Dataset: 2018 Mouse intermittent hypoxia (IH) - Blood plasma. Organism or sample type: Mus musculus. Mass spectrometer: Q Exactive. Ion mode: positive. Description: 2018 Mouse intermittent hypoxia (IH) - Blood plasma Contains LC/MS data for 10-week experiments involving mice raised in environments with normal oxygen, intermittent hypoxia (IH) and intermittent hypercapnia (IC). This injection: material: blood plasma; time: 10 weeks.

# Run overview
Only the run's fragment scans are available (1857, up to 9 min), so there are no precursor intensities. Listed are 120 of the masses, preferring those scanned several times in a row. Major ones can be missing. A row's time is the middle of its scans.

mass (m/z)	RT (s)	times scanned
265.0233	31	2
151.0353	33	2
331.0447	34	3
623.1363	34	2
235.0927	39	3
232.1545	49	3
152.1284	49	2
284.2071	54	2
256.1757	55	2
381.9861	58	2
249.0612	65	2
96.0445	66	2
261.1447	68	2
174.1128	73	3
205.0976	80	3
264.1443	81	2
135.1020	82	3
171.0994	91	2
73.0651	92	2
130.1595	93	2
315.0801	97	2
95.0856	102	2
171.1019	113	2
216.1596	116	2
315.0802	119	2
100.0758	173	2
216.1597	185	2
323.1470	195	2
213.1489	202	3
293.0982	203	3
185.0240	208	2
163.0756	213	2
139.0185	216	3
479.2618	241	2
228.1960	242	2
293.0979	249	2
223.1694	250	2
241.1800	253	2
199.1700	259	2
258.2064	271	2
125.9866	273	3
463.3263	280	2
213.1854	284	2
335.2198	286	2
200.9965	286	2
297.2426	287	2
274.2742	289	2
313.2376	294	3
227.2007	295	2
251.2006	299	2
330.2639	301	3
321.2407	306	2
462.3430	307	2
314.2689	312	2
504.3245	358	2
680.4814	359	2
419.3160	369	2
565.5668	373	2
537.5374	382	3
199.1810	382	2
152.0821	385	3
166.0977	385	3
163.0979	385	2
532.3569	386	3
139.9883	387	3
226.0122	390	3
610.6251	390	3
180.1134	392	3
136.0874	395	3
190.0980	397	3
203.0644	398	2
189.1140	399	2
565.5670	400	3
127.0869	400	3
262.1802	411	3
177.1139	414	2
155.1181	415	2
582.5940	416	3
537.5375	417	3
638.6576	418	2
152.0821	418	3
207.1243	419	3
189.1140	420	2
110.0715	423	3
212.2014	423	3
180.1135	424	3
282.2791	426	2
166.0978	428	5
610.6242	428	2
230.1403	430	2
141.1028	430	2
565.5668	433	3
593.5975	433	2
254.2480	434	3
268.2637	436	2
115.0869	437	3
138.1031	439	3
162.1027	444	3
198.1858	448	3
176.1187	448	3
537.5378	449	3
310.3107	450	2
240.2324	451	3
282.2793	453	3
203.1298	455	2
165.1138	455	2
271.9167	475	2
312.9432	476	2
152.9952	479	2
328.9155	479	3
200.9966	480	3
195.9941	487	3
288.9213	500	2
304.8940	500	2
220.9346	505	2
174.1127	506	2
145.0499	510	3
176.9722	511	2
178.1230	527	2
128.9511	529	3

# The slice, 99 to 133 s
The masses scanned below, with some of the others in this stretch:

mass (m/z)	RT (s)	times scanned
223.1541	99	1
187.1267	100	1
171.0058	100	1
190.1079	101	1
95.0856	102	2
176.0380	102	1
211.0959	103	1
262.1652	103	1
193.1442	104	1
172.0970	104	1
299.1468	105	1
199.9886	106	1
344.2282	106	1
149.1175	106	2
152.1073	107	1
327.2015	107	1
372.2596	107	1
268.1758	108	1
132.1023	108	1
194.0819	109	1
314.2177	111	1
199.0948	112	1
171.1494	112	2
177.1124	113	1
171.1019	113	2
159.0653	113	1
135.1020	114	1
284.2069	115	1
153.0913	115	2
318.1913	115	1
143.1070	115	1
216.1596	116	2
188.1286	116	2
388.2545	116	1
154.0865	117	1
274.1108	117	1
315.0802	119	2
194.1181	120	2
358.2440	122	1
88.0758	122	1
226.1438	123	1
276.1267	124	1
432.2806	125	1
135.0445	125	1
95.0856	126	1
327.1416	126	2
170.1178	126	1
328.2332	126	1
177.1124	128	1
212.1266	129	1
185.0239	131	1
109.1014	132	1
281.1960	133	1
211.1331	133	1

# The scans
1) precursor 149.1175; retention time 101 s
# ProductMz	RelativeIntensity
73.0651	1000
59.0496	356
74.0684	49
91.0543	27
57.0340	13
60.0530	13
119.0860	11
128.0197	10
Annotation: Ion C7H17O3+, likely [M+H]+ of C7H16O3; structure open. Class: Organooxygen compounds.
Annotated peaks: 73.0651 C4H9O+ (loss of C3H8O2); 59.0496 C3H7O+ (loss of C4H10O2)

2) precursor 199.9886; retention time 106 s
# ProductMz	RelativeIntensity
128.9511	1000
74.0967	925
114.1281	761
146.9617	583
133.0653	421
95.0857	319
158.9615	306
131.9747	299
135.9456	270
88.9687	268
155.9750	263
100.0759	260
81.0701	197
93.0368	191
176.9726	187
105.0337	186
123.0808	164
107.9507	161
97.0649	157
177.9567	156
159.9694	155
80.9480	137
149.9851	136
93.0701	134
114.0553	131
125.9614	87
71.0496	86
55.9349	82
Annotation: Likely inorganic or metal-containing ion.

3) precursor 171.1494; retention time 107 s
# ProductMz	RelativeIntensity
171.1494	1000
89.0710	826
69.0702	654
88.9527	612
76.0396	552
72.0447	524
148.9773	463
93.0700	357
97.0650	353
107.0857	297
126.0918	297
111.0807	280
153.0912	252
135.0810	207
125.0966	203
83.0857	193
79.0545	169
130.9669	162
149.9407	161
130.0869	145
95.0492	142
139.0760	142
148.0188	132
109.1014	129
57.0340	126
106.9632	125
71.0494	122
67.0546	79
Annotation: Ion C9H19N2O+, likely [M+H]+ of C9H18N2O; structure open.
Annotated peaks: 171.1494 precursor; 126.0918 C7H12NO+ (loss of C2H7N); 125.0966 C8H13O+ (loss of CH6N2); 111.0807 C7H11O+ (loss of C2H8N2); 109.1014 C8H13+ (loss of CH6N2O); 107.0857 C8H11+; 97.0650 C6H9O+ (loss of C3H10N2); 93.0700 C7H9+; 89.0710 C3H9N2O+ (loss of C6H10); 83.0857 C6H11+ (loss of C3H8N2O); 79.0545 C6H7+; 72.0447 C3H6NO+ (loss of C6H13N); 71.0494 C4H7O+ (loss of C5H12N2); 69.0702 C5H9+ (loss of C4H10N2O); 67.0546 C5H7+ (loss of C4H12N2O); 57.0340 C3H5O+ (loss of C6H14N2)

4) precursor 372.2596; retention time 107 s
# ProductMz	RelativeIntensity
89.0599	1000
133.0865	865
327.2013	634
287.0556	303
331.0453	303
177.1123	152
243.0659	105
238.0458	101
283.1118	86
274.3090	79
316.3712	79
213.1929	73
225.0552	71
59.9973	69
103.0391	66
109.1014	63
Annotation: Best ion formula, uncertain: C16H38NO8+. Class: Organooxygen compounds.
Annotated peaks: 327.2013 C14H31O8+ (loss of C2H7N); 177.1123 C8H17O4+; 133.0865 C6H13O3+; 109.1014 C8H13+; 103.0391 C4H7O3+; 89.0599 C4H9O2+
Ranked candidates for C16H34O8 [M+NH4]+: CCOCCOCCOCCOCCOCCOCCOCCO, p=0.48; not listed, p=0.52

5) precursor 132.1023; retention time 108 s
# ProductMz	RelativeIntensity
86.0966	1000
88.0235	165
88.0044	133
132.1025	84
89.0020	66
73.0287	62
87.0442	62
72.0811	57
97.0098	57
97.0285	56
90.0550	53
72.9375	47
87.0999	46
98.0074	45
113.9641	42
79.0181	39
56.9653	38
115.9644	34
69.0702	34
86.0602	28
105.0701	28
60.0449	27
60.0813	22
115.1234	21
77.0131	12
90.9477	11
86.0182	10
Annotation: [M+H]+ of C6H13NO2; a weak lead is Leucine, CC(C)CC(N)C(=O)O or something close to it.
Annotated peaks: 132.1025 precursor; 90.0550 C3H8NO2+ (loss of C3H6); 87.0442 C4H7O2+ (loss of C2H7N); 86.0966 C5H12N+ (loss of CH2O2); 73.0287 C3H5O2+ (loss of C3H9N); 72.0811 C4H10N+ (loss of C2H4O2)

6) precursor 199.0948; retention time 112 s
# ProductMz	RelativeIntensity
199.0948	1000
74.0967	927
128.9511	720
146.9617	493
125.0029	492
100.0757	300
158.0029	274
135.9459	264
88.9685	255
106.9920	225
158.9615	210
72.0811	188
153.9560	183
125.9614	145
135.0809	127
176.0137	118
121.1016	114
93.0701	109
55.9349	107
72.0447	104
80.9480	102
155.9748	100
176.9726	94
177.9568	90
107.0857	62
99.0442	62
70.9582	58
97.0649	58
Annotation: Composition C8H16NaO4+; not identified further. This ion alone may not settle the call. Much of the strong signal is not assigned to this ion.

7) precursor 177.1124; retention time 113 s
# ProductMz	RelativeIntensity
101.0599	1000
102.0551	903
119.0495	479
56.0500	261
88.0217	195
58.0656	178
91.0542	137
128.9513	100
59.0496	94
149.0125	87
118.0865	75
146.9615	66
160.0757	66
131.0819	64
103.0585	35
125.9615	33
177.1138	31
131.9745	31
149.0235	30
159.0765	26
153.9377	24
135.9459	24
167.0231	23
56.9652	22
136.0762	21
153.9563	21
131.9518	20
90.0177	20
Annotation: Ion C8H17O4+, likely [M+H]+ of C8H16O4; structure open. Much of the strong signal is not assigned to this ion.

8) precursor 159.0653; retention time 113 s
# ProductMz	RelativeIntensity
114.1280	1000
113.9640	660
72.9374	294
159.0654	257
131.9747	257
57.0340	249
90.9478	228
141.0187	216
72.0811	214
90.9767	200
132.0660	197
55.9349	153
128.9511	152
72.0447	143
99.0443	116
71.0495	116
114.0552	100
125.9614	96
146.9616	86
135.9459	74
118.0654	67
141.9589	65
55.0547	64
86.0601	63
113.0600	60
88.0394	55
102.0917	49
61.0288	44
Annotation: Composition C7H11O4+; not identified further. May be an in-source fragment. Much of the strong signal is not assigned to this ion.

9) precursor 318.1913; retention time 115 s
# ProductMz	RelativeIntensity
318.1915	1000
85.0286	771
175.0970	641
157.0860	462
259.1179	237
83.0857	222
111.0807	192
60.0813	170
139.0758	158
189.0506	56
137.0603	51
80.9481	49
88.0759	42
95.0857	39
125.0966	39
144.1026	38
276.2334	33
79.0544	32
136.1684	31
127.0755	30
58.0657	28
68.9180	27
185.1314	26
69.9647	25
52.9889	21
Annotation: Tentatively the lipid CAR 8:1;O2 (C15H27NO6, [M+H]+).
Annotated peaks: 318.1915 precursor; 259.1179 C12H19O6+ (loss of C3H9N); 175.0970 C8H15O4+ (loss of C7H13NO2); 157.0860 C8H13O3+ (loss of C7H15NO3); 144.1026 C7H14NO2+ (loss of C8H14O4); 139.0758 C8H11O2+ (loss of C7H17NO4); 137.0603 C8H9O2+; 125.0966 C8H13O+ (loss of C7H15NO5); 111.0807 C7H11O+; 95.0857 C7H11+; 88.0759 C4H10NO+; 85.0286 C4H5O2+; 83.0857 C6H11+; 79.0544 C6H7+; 60.0813 C3H10N+

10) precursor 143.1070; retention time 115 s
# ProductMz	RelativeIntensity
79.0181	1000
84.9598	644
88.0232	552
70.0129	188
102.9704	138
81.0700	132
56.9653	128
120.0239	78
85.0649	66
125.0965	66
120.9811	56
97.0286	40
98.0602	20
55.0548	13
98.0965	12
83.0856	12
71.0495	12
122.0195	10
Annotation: Best ion formula, uncertain: C8H15O2+. The call may need more than this one scan. Much of the strong signal is not assigned to this ion.

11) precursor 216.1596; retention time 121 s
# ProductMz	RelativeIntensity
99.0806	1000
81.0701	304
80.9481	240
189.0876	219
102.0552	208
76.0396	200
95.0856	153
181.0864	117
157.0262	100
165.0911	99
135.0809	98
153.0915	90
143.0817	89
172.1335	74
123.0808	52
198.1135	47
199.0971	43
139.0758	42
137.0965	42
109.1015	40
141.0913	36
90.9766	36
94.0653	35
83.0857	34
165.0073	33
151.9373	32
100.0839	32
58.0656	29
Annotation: Composition C11H22NO3+; not identified further.
Annotated peaks: 172.1335 C9H18NO2+ (loss of C2H4O); 153.0915 C9H13O2+; 139.0758 C8H11O2+; 137.0965 C9H13O+; 135.0809 C9H11O+; 123.0808 C8H11O+; 102.0552 C4H8NO2+ (loss of C7H14O); 99.0806 C6H11O+ (loss of C5H11NO2); 95.0856 C7H11+ (loss of C4H11NO3); 81.0701 C6H9+ (loss of C5H13NO3); 76.0396 C2H6NO2+ (loss of C9H16O)

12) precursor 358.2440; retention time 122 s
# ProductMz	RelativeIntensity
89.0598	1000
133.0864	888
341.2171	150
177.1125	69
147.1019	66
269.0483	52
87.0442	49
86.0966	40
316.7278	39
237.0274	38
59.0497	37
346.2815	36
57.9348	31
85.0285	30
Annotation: Ion C15H36NO8+, likely [M+NH4]+ of C15H32O8; structure open. Class: Organooxygen compounds.
Annotated peaks: 341.2171 C15H33O8+ (loss of NH3); 177.1125 C8H17O4+; 147.1019 C7H15O3+; 133.0864 C6H13O3+; 89.0598 C4H9O2+; 87.0442 C4H7O2+

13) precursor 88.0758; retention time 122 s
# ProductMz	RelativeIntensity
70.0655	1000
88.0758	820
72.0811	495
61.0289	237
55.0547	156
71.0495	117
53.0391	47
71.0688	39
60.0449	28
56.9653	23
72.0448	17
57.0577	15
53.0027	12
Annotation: Ion C4H10NO+, likely [M+H]+ of C4H9NO; structure open.
Annotated peaks: 88.0758 precursor; 71.0495 C4H7O+ (loss of NH3); 70.0655 C4H8N+ (loss of H2O); 53.0391 C4H5+ (loss of H2O + NH3)
Ranked candidates for C4H9NO [M+H]+: Isobutyramide, CC(C)C(N)=O, p=0.39; 3-aminobutan-2-one, CC(=O)C(C)N, p=0.05; not listed, p=0.56

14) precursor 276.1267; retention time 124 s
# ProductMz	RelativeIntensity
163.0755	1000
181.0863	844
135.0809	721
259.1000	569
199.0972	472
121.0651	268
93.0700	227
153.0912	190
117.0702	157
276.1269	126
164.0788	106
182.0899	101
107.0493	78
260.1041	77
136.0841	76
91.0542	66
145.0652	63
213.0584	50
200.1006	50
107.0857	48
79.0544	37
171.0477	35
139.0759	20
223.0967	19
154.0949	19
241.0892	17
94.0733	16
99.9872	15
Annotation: Composition C12H22NO4S+; not identified further.
Annotated peaks: 276.1269 precursor; 259.1000 C12H19O4S+ (loss of NH3); 213.0584 C10H13O3S+; 199.0972 C10H15O4+ (loss of C2H7NS); 181.0863 C10H13O3+; 163.0755 C10H11O2+; 153.0912 C9H13O2+ (loss of C3H9NO2S); 145.0652 C10H9O+; 135.0809 C9H11O+; 121.0651 C8H9O+; 117.0702 C9H9+; 107.0857 C8H11+ (loss of C4H11NO4S); 107.0493 C7H7O+; 93.0700 C7H9+ (loss of C5H13NO4S); 91.0542 C7H7+

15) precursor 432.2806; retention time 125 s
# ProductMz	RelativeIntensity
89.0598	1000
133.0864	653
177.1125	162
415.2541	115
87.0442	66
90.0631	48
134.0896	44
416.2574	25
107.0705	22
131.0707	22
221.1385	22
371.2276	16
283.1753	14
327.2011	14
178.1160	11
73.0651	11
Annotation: [M+NH4]+ of C18H38O10, probably Nonaethylene glycol, OCCOCCOCCOCCOCCOCCOCCOCCOCCO. Class: Organooxygen compounds.
Annotated peaks: 415.2541 C18H39O10+ (loss of NH3); 177.1125 C8H17O4+ (piece *CCOCCOCCOCCO); 133.0864 C6H13O3+ (piece *CCOCCOCCO); 89.0598 C4H9O2+ (piece *CCOCCO); 87.0442 C4H7O2+
Ranked candidates for C18H38O10 [M+NH4]+: Nonaethylene glycol, OCCOCCOCCOCCOCCOCCOCCOCCOCCO, p=0.88; not listed, p=0.12

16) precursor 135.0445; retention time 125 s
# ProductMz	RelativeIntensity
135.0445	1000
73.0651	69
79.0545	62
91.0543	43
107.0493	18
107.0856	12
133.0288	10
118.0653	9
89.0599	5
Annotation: Composition C8H7O2+; not identified further.
Annotated peaks: 135.0445 precursor; 107.0493 C7H7O+ (loss of CO); 91.0543 C7H7+ (loss of CO2); 79.0545 C6H7+ (loss of C2O2)
Ranked candidates for C8H6O2 [M+H]+: Phthalide, O=C1OCc2ccccc21, p=0.34; Phthalaldehyde, O=Cc1ccccc1C=O, p=0.08; not listed, p=0.58

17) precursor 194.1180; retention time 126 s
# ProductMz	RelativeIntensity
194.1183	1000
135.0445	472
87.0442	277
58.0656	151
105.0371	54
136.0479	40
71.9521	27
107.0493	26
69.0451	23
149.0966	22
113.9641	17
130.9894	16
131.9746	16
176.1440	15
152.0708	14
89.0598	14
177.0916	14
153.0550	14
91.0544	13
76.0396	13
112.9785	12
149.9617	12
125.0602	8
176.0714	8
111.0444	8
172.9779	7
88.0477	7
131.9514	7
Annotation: Composition C11H16NO2+; not identified further. May be an in-source fragment.
Annotated peaks: 194.1183 precursor; 149.0966 C10H13O+ (loss of CH3NO); 135.0445 C8H7O2+ (loss of C3H9N); 107.0493 C7H7O+ (loss of C4H9NO); 87.0442 C4H7O2+ (loss of C7H9N); 58.0656 C3H8N+ (loss of C8H8O2)

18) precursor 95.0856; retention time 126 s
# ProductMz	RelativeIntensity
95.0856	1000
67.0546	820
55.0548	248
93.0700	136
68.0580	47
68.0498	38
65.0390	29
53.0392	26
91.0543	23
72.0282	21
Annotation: Composition C7H11+; not identified further. May be an in-source fragment.
Annotated peaks: 95.0856 precursor; 67.0546 C5H7+ (loss of C2H4); 55.0548 C4H7+ (loss of C3H4)

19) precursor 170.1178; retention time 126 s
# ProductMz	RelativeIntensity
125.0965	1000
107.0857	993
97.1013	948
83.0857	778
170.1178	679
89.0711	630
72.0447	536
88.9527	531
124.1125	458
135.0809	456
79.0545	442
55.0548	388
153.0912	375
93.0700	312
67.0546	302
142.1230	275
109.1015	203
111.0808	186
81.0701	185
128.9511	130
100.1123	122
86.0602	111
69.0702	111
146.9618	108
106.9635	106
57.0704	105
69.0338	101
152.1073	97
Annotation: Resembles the [M+H-H2O]+ spectrum of Azelaic acid (O=C(O)CCCCCCCC(=O)O, m/z 171.1016); the precursor differs by +HN -O. Ion formula C9H16NO2+. The formula is firmer than the structure.
Annotated peaks: 170.1178 precursor; 153.0912 C9H13O2+ (loss of NH3); 152.1073 C9H14NO+ (loss of H2O); 135.0809 C9H11O+ (loss of H2O + NH3); 125.0965 C8H13O+ (loss of CH3NO); 124.1125 C8H14N+ (loss of CH2O2); 111.0808 C7H11O+ (loss of C2H5NO); 107.0857 C8H11+ (loss of CH5NO2); 100.1123 C6H14N+ (loss of C3H2O2); 97.1013 C7H13+ (loss of C2H3NO2); 93.0700 C7H9+ (loss of C2H7NO2); 83.0857 C6H11+ (loss of C3H5NO2); 81.0701 C6H9+ (loss of C3H7NO2); 79.0545 C6H7+ (loss of C3H9NO2); 72.0447 C3H6NO+ (loss of C6H10O); 69.0702 C5H9+ (loss of C4H7NO2); 69.0338 C4H5O+ (loss of C5H11NO); 67.0546 C5H7+ (loss of C4H9NO2); 55.0548 C4H7+ (loss of C5H9NO2)

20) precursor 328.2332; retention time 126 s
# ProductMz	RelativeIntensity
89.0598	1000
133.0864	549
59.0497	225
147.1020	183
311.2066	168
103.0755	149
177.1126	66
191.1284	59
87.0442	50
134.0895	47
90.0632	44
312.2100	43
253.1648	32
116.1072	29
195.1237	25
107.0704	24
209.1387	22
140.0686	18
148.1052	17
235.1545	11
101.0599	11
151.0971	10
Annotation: Ion C14H34NO7+, likely [M+NH4]+ of C14H30O7; structure open. Class: Organooxygen compounds.
Annotated peaks: 311.2066 C14H31O7+ (loss of NH3); 177.1126 C8H17O4+; 147.1020 C7H15O3+; 133.0864 C6H13O3+; 103.0755 C5H11O2+; 89.0598 C4H9O2+; 87.0442 C4H7O2+; 59.0497 C3H7O+
Ranked candidates for C14H30O7 [M+NH4]+: OCCCOCCOCCOCCOCCOCCCO, p=0.10; OCCCOCCCOCCOCCOCCOCCO (in silico), p=0.05; CC(O)COC(C)COCCOCCOCCOCCO (in silico), p=0.04; not listed, p=0.81

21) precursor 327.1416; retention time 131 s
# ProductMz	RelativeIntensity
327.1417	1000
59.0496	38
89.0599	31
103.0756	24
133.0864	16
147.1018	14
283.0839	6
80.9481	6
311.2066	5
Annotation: Candidate ion formulas, none certain: C14H24NaO7+, score 0.44. Small ions: 147.1018 C7H15O3+, 133.0864 C6H13O3+, 103.0756 C5H11O2+, 89.0599 C4H9O2+, 59.0496 C3H7O+. Often a marker: 133.0864 (polyethylene glycol unit), 89.0599 (polyethylene glycol unit); isomers are possible.

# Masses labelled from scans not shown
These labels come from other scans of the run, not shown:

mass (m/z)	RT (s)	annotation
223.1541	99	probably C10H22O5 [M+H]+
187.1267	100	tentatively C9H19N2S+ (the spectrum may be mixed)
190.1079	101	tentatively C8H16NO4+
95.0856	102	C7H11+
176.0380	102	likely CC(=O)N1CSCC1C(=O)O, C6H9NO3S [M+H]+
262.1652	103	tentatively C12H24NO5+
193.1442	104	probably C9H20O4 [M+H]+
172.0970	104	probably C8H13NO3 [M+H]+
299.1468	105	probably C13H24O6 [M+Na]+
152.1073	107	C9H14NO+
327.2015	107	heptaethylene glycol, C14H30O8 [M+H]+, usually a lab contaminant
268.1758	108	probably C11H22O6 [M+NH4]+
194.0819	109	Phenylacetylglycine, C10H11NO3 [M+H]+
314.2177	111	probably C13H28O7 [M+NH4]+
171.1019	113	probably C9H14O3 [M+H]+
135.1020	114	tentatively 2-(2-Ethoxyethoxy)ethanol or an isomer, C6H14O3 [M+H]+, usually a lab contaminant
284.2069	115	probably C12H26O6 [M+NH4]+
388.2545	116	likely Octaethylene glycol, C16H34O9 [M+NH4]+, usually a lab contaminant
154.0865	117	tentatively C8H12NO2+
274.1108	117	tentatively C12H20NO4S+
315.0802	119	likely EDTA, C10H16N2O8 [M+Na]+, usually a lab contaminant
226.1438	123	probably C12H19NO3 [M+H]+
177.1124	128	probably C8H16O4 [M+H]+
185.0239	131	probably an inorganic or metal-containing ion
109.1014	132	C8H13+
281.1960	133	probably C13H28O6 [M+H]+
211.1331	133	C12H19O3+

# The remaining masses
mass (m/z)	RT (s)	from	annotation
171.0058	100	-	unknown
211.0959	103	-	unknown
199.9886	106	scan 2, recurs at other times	probably an inorganic or metal-containing ion (perhaps background, or a peak's tail)
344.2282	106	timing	probably [M+NH4]+ of the molecule that gives 327.2015 (heptaethylene glycol), usually a lab contaminant
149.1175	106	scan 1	probably C7H16O3 [M+H]+
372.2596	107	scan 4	tentatively C16H38NO8+
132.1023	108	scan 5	tentatively Leucine or an isomer, C6H13NO2 [M+H]+
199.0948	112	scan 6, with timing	probably [M+Na]+ of the molecule that gives 177.1124 (C8H16O4)
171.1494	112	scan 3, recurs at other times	probably C9H18N2O [M+H]+ (perhaps background, or a peak's tail)
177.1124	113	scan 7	probably C8H16O4 [M+H]+ (the spectrum may be mixed)
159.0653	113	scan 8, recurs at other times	probably C7H11O4+ (the spectrum may be mixed) (perhaps background, or a peak's tail)
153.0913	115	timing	probably [M+H-H2O]+ of the molecule that gives 171.1019 (C9H14O3)
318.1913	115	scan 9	tentatively CAR 8:1;O2, C15H27NO6 [M+H]+
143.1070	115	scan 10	tentatively C8H15O2+ (the spectrum may be mixed)
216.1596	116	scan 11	C11H22NO3+
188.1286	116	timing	probably [M+NH4]+ of the molecule that gives 171.1019 (C9H14O3)
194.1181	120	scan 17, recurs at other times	C11H16NO2+ (perhaps background, or a peak's tail)
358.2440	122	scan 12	probably C15H32O8 [M+NH4]+
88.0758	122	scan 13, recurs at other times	probably C4H9NO [M+H]+ (perhaps background, or a peak's tail)
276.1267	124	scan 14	C12H22NO4S+
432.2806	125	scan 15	likely Nonaethylene glycol, C18H38O10 [M+NH4]+, usually a lab contaminant
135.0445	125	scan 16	C8H7O2+
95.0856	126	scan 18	C7H11+
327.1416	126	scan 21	unknown
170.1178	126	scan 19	C9H16NO2+
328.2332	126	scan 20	probably C14H30O7 [M+NH4]+
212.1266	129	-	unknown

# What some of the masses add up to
- At 107 s, 2 masses probably come from one molecule, heptaethylene glycol (C14H30O8), usually a lab contaminant: 327.2015 [M+H]+ and 344.2282 [M+NH4]+.
- At 113 s, 2 masses probably come from one molecule, C8H16O4: 177.1124 [M+H]+ and 199.0948 [M+Na]+.
- At 113 s, 3 masses probably come from one molecule, C9H14O3: 171.1019 [M+H]+, 188.1286 [M+NH4]+ and 153.0913 [M+H-H2O]+.